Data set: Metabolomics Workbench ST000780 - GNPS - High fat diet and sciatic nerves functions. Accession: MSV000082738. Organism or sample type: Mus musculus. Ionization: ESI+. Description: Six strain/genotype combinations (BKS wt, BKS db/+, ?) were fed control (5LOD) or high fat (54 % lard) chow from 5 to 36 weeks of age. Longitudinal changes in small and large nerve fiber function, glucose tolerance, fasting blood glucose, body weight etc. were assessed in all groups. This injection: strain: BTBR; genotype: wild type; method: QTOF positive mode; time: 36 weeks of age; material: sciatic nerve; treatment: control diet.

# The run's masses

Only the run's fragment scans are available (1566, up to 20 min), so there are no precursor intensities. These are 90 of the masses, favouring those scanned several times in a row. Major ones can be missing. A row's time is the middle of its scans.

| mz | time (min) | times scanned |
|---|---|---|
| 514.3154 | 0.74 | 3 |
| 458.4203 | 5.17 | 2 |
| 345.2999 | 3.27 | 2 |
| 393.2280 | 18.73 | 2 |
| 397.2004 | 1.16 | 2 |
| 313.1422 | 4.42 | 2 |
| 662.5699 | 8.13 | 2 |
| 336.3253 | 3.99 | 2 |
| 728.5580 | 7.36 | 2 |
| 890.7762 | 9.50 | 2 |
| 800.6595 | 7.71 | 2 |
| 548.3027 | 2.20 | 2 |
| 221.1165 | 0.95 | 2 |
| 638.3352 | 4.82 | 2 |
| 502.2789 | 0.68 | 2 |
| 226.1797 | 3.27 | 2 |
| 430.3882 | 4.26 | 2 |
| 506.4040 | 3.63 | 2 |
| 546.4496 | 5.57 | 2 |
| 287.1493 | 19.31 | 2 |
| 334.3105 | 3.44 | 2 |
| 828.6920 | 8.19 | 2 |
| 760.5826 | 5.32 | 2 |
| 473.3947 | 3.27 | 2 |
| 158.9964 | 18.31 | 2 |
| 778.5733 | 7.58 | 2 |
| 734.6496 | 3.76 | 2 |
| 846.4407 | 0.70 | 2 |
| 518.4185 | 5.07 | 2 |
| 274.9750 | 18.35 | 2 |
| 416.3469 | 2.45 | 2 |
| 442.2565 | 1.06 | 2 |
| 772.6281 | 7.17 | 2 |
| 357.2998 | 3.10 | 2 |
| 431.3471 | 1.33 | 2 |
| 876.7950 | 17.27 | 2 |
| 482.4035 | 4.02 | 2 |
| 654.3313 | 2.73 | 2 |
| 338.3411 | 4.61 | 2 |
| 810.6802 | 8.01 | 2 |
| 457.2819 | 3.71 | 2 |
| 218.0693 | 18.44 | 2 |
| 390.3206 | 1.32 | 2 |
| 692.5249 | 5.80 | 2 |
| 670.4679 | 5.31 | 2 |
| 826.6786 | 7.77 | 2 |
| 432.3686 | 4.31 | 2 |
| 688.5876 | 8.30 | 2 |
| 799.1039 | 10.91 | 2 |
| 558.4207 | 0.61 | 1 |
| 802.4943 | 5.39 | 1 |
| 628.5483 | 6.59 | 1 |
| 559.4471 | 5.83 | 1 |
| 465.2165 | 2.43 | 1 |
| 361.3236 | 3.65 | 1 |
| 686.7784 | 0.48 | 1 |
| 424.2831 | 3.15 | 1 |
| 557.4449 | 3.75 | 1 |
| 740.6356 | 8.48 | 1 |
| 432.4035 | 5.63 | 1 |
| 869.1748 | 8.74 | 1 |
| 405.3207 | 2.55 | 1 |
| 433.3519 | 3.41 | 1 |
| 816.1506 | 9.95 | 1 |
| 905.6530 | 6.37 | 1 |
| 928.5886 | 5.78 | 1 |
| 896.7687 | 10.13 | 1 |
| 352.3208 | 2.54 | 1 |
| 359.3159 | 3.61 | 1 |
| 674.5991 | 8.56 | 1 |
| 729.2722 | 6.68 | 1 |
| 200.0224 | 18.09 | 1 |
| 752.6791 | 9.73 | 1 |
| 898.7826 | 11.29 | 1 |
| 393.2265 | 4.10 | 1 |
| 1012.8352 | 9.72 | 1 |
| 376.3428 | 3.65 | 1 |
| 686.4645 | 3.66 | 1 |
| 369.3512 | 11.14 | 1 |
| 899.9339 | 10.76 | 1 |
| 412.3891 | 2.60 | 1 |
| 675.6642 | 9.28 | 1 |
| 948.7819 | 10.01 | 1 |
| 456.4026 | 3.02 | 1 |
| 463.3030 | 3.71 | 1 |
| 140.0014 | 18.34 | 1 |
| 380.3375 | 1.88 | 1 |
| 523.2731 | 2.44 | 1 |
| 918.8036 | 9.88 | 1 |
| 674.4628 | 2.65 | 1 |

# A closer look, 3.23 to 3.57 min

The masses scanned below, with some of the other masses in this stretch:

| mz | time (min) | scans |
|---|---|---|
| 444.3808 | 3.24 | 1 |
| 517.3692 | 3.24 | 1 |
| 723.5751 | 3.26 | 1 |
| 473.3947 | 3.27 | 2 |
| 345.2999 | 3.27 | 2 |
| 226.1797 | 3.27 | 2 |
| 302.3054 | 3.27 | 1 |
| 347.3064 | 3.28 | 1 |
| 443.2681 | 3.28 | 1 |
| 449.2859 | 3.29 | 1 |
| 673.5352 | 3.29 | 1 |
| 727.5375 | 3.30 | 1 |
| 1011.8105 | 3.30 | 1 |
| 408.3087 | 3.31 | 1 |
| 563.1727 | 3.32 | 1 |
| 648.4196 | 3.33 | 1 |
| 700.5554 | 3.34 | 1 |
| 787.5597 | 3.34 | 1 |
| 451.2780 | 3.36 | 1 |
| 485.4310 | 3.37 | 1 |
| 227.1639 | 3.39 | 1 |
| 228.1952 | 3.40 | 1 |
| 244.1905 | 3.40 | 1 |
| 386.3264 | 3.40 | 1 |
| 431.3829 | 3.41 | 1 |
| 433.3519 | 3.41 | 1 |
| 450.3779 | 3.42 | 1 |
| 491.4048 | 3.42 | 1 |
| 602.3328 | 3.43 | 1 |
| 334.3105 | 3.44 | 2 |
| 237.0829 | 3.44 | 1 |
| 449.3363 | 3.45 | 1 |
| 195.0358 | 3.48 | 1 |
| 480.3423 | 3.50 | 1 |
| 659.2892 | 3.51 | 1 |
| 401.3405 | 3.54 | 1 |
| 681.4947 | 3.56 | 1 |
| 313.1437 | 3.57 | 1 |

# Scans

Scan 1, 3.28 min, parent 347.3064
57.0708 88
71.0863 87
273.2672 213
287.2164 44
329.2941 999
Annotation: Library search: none. Ranked ion formulas (unconfirmed): C22H39N2O+ 0.82. The first would be C22H38N2O as [M+H]+. If C22H39N2O+: fragments: 329.2941 C22H37N2+, 71.0863 C5H11+, 57.0708 C4H9+.

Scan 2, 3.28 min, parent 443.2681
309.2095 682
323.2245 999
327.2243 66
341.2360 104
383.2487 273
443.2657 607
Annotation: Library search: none. Ranked ion formulas (unconfirmed): C21H39N4O4S+ 0.09. Mass differences fit C2H4O2 to 383.2487.

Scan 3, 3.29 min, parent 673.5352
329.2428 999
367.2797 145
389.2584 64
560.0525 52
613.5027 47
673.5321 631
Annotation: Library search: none. Ranked ion formulas (unconfirmed): C37H73N2O8+ 0.12.

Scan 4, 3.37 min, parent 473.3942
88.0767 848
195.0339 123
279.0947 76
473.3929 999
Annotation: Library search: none. Ranked ion formulas (unconfirmed): C26H53N2O5+ 0.15. Fragments with one fitting formula: 88.0767 C4H10NO+.

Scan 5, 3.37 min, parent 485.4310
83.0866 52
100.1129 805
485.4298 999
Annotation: Ion formula probably C28H57N2O4+.
Assigned peaks: 83.0866 = C6H11+; 100.1129 = C6H14N+; 485.4298 = precursor

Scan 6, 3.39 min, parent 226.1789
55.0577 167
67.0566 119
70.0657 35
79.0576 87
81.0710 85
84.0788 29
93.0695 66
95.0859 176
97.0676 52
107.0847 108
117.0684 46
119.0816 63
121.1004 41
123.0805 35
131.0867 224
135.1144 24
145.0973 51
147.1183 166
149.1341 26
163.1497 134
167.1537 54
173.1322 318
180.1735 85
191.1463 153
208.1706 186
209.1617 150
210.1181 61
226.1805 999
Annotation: Ion formula probably C13H24NO2+.

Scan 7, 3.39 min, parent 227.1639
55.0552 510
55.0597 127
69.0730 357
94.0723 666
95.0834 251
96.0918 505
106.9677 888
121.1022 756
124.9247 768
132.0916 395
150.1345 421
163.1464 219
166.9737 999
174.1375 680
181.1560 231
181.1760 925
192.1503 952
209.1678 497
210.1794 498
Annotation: Ion formula probably C13H23O3+.

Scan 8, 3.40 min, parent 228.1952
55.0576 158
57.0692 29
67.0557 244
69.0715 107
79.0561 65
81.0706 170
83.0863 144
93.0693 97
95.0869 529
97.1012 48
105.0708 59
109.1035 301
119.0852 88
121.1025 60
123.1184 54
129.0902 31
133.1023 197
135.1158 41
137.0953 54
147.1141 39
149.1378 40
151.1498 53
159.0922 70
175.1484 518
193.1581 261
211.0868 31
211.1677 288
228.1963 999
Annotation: Ion formula C13H26NO2+; adduct and structure open.

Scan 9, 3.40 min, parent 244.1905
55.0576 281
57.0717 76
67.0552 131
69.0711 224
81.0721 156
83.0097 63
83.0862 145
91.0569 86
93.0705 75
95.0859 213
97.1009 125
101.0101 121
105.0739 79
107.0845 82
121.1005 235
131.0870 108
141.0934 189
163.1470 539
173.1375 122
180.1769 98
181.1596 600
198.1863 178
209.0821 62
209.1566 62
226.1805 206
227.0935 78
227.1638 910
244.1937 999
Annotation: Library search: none. No formula scored well. Mass differences fit NH3 to 227.1638, H2O to 226.1805, CH2O2 to 198.1863. Fragments with one fitting formula: 97.1009 C7H13+, 95.0859 C7H11+, 83.0862 C6H11+, 69.0711 C5H9+, 67.0552 C5H7+.

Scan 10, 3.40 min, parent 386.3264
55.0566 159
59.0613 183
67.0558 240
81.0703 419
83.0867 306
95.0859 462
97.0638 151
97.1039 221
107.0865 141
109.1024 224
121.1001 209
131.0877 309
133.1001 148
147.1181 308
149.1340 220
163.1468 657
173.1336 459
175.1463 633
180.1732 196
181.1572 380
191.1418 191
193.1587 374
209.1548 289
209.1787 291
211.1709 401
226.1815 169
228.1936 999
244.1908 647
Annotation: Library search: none. No formula scored well. Fragments with one fitting formula: 173.1336 C13H17+, 149.1340 C11H17+, 147.1181 C11H15+, 109.1024 C8H13+, 107.0865 C8H11+, 95.0859 C7H11+, 83.0867 C6H11+, 81.0703 C6H9+, 59.0613 C2H7N2+.

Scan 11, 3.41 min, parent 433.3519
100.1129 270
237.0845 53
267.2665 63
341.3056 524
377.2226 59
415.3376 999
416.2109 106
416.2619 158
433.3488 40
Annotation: Ion formula C24H49O6+; adduct and structure open. This scan alone may not settle the call.

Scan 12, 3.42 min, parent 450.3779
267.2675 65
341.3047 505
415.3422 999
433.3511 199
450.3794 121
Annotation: [M+NH4]+ of C24H48O6; a weak lead is 3-(2,3-Dihydroxypropoxy)-2-hydroxypropyl stearate, CCCCCCCCCCCCCCCCCC(=O)OCC(O)COCC(O)CO or something close to it. Class: Glycerolipids.
Assigned peaks: 341.3047 = C21H41O3+; 415.3422 = C24H47O5+ (loss of H2O + NH3); 433.3511 = C24H49O6+ (loss of NH3); 450.3794 = precursor

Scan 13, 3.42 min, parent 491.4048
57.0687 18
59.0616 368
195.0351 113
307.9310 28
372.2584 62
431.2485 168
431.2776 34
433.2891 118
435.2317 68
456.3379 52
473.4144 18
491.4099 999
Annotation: Ion formula C26H55N2O6+; adduct and structure open. This ion alone may not settle the call.

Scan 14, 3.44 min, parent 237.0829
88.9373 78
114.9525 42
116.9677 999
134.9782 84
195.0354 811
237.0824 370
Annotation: Reads as inorganic or metal-containing ion.

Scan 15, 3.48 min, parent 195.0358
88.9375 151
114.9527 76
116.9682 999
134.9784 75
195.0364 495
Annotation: Reads as inorganic or metal-containing ion.

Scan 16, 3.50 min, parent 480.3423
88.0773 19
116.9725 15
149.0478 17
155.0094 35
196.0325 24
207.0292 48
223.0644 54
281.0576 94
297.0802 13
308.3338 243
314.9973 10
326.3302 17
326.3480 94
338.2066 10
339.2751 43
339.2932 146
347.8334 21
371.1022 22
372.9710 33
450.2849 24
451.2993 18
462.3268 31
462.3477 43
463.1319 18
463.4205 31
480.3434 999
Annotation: Ion formula C24H51NO6P+; adduct and structure open. This scan alone may not settle the call.

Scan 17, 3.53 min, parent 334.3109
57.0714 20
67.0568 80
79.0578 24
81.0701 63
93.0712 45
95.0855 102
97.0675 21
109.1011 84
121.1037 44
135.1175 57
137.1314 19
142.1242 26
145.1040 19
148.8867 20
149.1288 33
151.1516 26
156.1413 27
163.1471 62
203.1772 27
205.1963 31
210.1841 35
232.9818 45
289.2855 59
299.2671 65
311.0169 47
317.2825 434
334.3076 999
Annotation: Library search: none. No formula scored well. Fragments with one fitting formula: 135.1175 C10H15+, 109.1011 C8H13+, 95.0855 C7H11+, 93.0712 C7H9+, 81.0701 C6H9+.

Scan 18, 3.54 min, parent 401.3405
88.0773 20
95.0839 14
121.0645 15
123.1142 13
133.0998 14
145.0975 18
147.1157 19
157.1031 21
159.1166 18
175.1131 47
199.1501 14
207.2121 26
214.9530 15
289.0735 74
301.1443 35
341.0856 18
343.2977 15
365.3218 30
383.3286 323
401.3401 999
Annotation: Ion formula C27H45O2+; adduct and structure open. This scan alone may not settle the call.

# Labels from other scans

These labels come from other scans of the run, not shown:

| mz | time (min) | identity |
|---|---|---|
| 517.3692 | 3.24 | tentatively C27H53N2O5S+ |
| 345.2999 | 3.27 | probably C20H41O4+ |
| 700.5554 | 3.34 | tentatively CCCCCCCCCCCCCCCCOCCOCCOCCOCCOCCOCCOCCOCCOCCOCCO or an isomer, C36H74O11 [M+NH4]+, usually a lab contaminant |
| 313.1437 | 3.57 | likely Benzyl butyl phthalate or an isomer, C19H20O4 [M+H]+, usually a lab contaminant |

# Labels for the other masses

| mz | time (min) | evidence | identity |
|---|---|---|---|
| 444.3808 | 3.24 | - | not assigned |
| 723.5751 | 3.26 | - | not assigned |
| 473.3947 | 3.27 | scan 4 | not assigned |
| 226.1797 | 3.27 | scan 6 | tentatively C13H24NO2+ |
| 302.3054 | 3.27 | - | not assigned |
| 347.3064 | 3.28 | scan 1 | not assigned |
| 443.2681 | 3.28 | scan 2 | not assigned |
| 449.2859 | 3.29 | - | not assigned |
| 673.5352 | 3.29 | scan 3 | not assigned |
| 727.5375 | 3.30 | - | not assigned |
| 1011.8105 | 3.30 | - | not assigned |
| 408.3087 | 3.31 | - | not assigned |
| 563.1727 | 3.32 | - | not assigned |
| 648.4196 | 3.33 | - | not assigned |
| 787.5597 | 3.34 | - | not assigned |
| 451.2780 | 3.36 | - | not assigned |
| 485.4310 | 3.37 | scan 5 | tentatively C28H57N2O4+ |
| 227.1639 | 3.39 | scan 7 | tentatively C13H23O3+ |
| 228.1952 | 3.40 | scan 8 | probably C13H26NO2+ |
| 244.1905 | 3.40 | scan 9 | not assigned |
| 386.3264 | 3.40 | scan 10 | not assigned |
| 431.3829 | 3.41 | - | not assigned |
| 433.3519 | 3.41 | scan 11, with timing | probably [M+H]+ of the molecule that gives 450.3779 (C24H48O6), usually a lab contaminant |
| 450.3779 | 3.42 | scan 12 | tentatively 3-(2,3-Dihydroxypropoxy)-2-hydroxypropyl stearate or an isomer, C24H48O6 [M+NH4]+, usually a lab contaminant |
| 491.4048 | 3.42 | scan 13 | probably C26H55N2O6+ |
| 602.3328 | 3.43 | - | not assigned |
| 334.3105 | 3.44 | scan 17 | not assigned |
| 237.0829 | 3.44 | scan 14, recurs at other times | probably an inorganic or metal-containing ion (perhaps background, or a peak's tail) |
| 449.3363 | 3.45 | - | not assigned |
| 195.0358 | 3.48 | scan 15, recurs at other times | probably an inorganic or metal-containing ion (perhaps background, or a peak's tail) |
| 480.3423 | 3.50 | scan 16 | probably C24H51NO6P+ |
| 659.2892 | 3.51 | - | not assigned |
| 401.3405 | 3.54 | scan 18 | probably C27H45O2+ |
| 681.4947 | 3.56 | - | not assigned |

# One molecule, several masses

- At 3.42 min, 2 masses probably come from one molecule, tentatively 3-(2,3-Dihydroxypropoxy)-2-hydroxypropyl stearate or an isomer (C24H48O6), usually a lab contaminant: 450.3779 [M+NH4]+ and 433.3519 [M+H]+.